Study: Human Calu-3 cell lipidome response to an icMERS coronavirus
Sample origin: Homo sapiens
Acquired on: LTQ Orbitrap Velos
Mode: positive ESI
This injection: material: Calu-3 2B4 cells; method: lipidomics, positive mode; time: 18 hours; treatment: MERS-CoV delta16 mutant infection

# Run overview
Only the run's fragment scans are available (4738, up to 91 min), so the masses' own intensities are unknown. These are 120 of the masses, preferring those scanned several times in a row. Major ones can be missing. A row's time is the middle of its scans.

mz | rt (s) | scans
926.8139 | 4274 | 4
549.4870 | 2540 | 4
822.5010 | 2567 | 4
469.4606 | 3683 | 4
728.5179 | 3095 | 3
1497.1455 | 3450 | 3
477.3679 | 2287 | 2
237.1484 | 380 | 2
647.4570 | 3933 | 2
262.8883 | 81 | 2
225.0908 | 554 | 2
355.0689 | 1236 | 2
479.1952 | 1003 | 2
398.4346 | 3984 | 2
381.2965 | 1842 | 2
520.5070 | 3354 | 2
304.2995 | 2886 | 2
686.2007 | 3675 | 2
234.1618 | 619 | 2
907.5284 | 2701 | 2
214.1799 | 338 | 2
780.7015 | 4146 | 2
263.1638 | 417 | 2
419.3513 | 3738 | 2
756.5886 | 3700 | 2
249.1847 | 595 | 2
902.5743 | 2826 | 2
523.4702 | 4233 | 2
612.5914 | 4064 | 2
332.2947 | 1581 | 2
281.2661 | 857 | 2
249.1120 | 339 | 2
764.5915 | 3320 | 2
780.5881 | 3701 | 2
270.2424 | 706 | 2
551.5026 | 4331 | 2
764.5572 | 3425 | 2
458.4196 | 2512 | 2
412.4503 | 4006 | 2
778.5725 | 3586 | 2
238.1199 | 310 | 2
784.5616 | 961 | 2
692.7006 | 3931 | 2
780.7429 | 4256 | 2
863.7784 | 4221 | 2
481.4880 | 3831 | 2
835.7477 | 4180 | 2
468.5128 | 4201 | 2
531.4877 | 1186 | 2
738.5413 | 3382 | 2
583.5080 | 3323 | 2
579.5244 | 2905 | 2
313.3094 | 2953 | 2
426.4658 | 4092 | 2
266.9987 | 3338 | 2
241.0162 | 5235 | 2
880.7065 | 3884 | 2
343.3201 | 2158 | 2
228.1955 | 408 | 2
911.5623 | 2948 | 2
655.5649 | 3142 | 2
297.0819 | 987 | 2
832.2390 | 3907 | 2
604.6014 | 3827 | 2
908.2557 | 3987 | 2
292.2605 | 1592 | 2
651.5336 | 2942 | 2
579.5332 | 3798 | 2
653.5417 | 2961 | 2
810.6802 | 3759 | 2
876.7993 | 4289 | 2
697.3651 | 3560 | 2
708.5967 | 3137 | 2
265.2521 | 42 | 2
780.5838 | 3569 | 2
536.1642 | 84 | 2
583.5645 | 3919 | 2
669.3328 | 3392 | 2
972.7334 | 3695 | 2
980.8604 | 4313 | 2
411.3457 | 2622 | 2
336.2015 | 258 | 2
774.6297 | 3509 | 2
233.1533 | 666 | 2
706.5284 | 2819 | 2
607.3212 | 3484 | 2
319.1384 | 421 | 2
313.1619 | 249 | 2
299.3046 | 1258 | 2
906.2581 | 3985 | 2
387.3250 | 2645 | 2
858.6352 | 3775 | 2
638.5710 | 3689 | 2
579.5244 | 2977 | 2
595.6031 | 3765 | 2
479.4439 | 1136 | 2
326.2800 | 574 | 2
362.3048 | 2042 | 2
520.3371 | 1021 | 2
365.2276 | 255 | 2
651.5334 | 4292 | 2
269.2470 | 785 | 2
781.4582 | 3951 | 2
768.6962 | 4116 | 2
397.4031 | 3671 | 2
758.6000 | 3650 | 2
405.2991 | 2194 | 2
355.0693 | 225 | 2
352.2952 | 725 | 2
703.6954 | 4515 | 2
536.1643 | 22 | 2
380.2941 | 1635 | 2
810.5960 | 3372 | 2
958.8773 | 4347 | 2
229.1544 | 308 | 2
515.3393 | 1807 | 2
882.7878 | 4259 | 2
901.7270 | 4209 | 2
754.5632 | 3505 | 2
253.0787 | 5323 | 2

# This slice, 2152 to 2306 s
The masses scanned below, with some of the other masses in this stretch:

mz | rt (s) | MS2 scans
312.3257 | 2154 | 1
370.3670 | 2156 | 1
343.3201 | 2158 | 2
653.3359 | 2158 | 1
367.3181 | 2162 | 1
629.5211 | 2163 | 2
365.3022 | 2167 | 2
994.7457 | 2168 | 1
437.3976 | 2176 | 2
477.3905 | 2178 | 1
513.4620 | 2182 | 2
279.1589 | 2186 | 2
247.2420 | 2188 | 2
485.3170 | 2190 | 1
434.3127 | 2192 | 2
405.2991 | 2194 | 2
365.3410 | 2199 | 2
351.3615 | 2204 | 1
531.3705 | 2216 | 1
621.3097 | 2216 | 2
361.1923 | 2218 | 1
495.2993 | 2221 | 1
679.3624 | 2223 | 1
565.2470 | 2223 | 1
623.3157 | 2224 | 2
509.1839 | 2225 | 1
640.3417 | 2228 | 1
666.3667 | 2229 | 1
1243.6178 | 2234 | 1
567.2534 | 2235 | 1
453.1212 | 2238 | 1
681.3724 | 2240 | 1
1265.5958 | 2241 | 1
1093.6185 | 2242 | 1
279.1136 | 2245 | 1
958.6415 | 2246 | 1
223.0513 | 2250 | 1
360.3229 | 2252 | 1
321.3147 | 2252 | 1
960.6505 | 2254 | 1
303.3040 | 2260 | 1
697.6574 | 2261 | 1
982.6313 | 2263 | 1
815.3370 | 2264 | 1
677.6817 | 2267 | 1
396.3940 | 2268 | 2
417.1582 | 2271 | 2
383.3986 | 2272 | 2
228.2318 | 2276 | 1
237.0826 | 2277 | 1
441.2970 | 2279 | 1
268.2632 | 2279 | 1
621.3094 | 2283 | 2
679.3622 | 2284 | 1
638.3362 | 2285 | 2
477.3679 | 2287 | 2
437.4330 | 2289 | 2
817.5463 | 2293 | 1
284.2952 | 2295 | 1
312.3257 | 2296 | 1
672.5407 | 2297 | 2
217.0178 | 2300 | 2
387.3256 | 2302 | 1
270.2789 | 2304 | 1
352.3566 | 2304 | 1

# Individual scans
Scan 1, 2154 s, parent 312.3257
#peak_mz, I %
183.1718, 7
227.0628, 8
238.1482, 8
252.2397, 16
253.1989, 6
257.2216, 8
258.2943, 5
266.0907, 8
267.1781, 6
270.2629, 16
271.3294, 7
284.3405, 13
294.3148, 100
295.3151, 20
Ion formula C20H42NO+; adduct and structure open. Confidence 0.90.

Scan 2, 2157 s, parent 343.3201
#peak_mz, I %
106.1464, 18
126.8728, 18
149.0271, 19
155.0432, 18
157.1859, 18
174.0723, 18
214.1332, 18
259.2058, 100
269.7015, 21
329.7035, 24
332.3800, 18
Tentative composition C21H43O3+. This scan alone may not settle the call.

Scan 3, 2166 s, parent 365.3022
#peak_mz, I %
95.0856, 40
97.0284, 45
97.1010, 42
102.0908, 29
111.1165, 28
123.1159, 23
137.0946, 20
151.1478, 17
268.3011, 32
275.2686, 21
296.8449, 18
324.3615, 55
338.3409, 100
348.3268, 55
Tentative composition C21H42NaO3+. Another ion of the same compound would help confirm this. Much of the strong signal is not assigned to this ion.

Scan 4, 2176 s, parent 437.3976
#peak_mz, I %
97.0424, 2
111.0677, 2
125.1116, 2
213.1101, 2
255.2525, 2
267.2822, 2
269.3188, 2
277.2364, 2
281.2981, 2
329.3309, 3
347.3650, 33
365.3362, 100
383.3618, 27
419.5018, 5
Tentative composition C28H53O3+. This scan alone may not settle the call. Much of the strong signal is not assigned to this ion.

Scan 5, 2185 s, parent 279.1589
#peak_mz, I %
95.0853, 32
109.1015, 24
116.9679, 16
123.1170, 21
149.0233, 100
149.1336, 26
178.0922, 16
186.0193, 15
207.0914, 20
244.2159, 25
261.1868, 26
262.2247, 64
Assigned product ions: 149.0233 C8H5O3+, 123.1170 C9H15+, 109.1015 C8H13+, 95.0853 C7H11+. Ion C16H23O4+, likely [M+H]+ of C16H22O4; structure open.

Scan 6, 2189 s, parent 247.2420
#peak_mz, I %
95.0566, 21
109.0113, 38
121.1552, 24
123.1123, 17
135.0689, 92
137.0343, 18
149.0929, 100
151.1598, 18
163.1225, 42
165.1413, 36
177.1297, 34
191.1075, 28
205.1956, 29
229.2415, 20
Mass differences fit C3H6 to 205.1956. Ion formula C18H31+; adduct and structure open. This scan alone may not settle the call. Much of the strong signal is not assigned to this ion.

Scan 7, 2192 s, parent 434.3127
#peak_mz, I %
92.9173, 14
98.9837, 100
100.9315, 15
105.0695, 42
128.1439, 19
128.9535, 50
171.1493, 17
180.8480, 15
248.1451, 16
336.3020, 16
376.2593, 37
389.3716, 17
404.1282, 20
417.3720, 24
Small ions: 171.1493 C9H19N2O+, 128.1439 C8H18N+, 105.0695 C8H9+.

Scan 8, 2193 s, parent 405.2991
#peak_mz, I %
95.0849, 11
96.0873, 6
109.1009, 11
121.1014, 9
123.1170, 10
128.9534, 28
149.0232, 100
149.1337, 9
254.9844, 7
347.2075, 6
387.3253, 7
Peaks explained: 149.0232 C8H5O3+, 123.1170 C9H15+, 121.1014 C9H13+, 109.1009 C8H13+, 95.0849 C7H11+. Tentative composition C25H41O4+. Confidence 0.69. Likely class: Benzene and substituted derivatives.

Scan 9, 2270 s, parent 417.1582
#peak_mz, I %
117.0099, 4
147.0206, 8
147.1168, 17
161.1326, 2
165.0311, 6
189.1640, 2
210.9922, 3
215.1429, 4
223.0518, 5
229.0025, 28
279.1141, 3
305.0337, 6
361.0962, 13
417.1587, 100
Mass differences fit C4H8 to 361.0962. Peaks explained: 361.0962 C15H23O6P2+, 305.0337 C11H15O6P2+, 229.0025 C5H11O6P2+, 223.0518 C11H12O3P+, 147.1168 C11H15+, 147.0206 C5H8O3P+. Ion C19H31O6P2+, likely [M+H]+ of C19H30O6P2; structure open. Confidence 0.81.
Ranked candidates for C19H30O6P2 [M+H]+: CC(C)(C)c1ccc(OP2OCC3(COP(O)OC3)CO2)c(C(C)(C)C)c1 0.56 | other 0.44

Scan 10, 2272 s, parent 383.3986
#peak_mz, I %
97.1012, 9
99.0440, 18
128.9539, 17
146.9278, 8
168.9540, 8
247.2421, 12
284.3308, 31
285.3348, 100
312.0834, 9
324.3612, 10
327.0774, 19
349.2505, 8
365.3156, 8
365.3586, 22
Tentative composition C24H51N2O+. This scan alone may not settle the call.

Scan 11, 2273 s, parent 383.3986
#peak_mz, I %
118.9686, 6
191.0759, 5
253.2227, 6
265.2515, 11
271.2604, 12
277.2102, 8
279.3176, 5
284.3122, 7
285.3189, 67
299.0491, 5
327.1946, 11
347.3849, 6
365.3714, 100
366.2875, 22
Tentative composition C24H51N2O+. This scan alone may not settle the call. Much of the strong signal is not assigned to this ion.

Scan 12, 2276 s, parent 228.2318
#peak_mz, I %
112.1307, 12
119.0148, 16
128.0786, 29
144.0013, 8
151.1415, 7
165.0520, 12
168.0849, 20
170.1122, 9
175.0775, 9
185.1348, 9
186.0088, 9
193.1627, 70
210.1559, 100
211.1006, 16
Tentative composition C14H30NO+. This scan alone may not settle the call. Much of the strong signal is not assigned to this ion.

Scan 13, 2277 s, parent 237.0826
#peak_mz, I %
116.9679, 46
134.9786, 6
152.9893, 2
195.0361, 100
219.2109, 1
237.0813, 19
Reads as inorganic or metal-containing ion. Confidence 0.93.

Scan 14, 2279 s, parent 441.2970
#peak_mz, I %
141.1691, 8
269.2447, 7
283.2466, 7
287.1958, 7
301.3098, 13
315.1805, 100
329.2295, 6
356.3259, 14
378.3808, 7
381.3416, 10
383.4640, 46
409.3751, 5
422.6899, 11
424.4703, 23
Ion formula C26H42NaO4+; adduct and structure open. Another ion of the same compound would help confirm this.

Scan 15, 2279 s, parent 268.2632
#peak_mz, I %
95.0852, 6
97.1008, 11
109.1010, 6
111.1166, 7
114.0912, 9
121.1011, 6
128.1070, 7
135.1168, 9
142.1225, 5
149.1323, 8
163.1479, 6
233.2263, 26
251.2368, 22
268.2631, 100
Mass differences fit NH3 to 251.2368, H2O + NH3 to 233.2263. Assigned product ions: 251.2368 C17H31O+, 233.2263 C17H29+. A weak lead: FA 17:1 amide, C17H33NO, [M+H]+. Confidence 0.61.

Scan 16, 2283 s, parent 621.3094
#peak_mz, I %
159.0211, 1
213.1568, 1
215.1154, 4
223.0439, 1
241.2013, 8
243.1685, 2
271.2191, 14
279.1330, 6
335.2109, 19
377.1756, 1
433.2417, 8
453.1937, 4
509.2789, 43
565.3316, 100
Ion formula C33H51O7P2+; adduct and structure open. This scan alone may not settle the call.

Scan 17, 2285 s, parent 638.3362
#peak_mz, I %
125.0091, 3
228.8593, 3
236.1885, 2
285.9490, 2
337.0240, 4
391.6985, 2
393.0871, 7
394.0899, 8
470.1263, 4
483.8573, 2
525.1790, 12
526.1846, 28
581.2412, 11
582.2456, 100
Tentative composition C33H54NO7P2+. Another ion of the same compound would help confirm this. Much of the strong signal is not assigned to this ion.

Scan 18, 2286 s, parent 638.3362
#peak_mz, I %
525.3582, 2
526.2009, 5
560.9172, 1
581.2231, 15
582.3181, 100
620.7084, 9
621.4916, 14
Tentative composition C33H54NO7P2+. Another ion of the same compound would help confirm this.

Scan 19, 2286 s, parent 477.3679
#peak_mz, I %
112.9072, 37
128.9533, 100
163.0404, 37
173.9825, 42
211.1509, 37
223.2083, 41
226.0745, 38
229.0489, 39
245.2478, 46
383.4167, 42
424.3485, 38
Tentative composition C28H49N2O4+. This scan alone may not settle the call.

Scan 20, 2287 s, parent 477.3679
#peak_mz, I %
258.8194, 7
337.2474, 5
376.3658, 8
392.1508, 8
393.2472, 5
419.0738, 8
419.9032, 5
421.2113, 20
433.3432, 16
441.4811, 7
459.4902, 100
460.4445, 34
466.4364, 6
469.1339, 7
Tentative composition C28H49N2O4+. This scan alone may not settle the call. Much of the strong signal is not assigned to this ion.

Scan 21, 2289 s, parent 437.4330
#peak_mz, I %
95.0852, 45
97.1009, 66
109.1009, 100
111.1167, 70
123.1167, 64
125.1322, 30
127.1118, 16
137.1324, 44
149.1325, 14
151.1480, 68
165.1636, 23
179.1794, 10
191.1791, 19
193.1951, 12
Fragment formulas: 151.1480 C11H19+, 123.1167 C9H15+, 111.1167 C8H15+, 109.1009 C8H13+, 97.1009 C7H13+, 95.0852 C7H11+. Ion C29H57O2+, likely [M+H]+ of C29H56O2; structure open. Confidence 0.86.

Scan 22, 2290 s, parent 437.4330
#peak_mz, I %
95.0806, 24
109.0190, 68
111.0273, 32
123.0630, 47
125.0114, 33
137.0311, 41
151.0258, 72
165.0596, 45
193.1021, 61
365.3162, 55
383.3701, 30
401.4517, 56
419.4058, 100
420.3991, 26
Ion formula C29H57O2+; adduct and structure open. This scan alone may not settle the call. Much of the strong signal is not assigned to this ion.

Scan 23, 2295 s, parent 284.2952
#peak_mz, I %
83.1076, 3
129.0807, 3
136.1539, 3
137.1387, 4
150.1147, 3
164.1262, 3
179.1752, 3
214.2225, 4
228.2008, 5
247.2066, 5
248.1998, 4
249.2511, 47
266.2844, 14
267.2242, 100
Mass differences fit H2O to 266.2844. Tentative composition C18H38NO+. This scan alone may not settle the call. Much of the strong signal is not assigned to this ion.

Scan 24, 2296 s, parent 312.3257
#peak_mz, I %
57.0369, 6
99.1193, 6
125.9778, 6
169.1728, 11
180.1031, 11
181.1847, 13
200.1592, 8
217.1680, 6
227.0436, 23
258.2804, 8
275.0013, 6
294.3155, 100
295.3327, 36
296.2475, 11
Mass differences fit H2O to 294.3155. Ion formula C20H42NO+; adduct and structure open. Much of the strong signal is not assigned to this ion.

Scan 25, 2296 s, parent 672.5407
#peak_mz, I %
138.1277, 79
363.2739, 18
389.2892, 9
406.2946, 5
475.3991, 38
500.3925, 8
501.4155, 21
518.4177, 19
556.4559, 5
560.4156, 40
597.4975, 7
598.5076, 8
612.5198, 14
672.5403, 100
Mass differences fit C2H4O2 to 612.5198. Candidate ion formulas, none certain: C38H74NO8+, score 0.72. If right, neutral C38H73NO8, [M+H]+. Assuming C38H74NO8+: fragment formulas: 560.4156 C30H58NO8+, 475.3991 C27H55O6+, 138.1277 C9H16N+.

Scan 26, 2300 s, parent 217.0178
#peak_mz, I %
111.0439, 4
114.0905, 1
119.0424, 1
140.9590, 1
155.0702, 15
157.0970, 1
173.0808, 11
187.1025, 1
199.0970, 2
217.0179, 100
Small ions: 111.0439 C6H7O2+.

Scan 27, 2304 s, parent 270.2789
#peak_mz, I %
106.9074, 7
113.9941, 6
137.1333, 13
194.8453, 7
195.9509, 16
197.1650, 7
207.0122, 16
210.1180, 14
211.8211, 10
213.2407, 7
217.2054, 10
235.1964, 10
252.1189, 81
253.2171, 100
Ion formula C17H36NO+; adduct and structure open. This scan alone may not settle the call. Much of the strong signal is not assigned to this ion.

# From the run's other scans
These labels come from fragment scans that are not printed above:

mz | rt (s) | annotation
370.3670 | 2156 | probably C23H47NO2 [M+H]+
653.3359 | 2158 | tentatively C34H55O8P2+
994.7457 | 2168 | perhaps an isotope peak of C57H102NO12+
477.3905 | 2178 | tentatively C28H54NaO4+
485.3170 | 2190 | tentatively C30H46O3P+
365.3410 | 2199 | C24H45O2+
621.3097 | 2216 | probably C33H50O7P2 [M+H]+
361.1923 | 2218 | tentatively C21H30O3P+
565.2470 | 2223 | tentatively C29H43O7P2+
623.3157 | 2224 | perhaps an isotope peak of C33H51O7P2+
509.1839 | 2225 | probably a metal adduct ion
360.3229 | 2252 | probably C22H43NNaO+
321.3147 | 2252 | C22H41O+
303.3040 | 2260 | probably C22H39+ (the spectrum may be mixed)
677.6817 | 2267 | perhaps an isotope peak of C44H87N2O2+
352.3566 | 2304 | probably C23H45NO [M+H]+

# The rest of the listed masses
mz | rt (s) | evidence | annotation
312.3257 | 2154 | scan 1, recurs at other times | C20H42NO+ (perhaps background, or a peak's tail)
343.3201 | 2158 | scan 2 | tentatively C21H43O3+
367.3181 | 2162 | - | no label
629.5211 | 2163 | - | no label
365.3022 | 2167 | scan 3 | tentatively C21H42NaO3+ (the spectrum may be mixed)
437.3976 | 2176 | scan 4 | tentatively C28H53O3+ (the spectrum may be mixed)
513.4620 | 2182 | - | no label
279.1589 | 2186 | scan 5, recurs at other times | probably C16H22O4 [M+H]+ (perhaps background, or a peak's tail)
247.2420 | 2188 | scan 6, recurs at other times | probably C18H31+ (the spectrum may be mixed) (perhaps background, or a peak's tail)
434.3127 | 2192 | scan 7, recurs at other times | no label (perhaps background, or a peak's tail)
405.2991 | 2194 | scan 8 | tentatively C25H41O4+
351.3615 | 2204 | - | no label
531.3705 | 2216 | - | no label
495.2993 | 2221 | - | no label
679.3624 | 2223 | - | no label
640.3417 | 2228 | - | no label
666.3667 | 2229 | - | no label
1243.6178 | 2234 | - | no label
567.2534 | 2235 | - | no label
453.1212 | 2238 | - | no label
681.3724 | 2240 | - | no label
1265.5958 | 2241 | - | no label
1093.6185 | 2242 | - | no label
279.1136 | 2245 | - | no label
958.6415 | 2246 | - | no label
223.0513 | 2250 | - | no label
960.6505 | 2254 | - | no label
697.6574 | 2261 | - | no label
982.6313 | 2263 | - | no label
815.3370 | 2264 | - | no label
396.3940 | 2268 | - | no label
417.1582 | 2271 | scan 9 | probably C19H30O6P2 [M+H]+
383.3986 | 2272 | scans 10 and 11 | tentatively C24H51N2O+
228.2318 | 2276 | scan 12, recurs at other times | tentatively C14H30NO+ (the spectrum may be mixed) (perhaps background, or a peak's tail)
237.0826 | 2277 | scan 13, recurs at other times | probably an inorganic or metal-containing ion (perhaps background, or a peak's tail)
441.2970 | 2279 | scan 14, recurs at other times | probably C26H42NaO4+ (perhaps background, or a peak's tail)
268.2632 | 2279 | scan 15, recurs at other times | tentatively FA 17:1 amide, C17H33NO [M+H]+, usually a lab contaminant (perhaps background, or a peak's tail)
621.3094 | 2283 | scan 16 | probably C33H51O7P2+
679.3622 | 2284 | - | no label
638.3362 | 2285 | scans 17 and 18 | tentatively C33H54NO7P2+ (the spectrum may be mixed)
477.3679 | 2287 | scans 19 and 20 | tentatively C28H49N2O4+
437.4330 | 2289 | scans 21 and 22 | probably C29H56O2 [M+H]+
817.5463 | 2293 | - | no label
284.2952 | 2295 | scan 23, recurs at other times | tentatively C18H38NO+ (the spectrum may be mixed) (perhaps background, or a peak's tail)
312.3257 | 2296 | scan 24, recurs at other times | probably C20H42NO+ (the spectrum may be mixed) (perhaps background, or a peak's tail)
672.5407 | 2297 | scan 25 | no label
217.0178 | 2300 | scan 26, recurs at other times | no label (perhaps background, or a peak's tail)
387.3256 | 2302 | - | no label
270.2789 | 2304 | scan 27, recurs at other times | probably C17H36NO+ (the spectrum may be mixed) (perhaps background, or a peak's tail)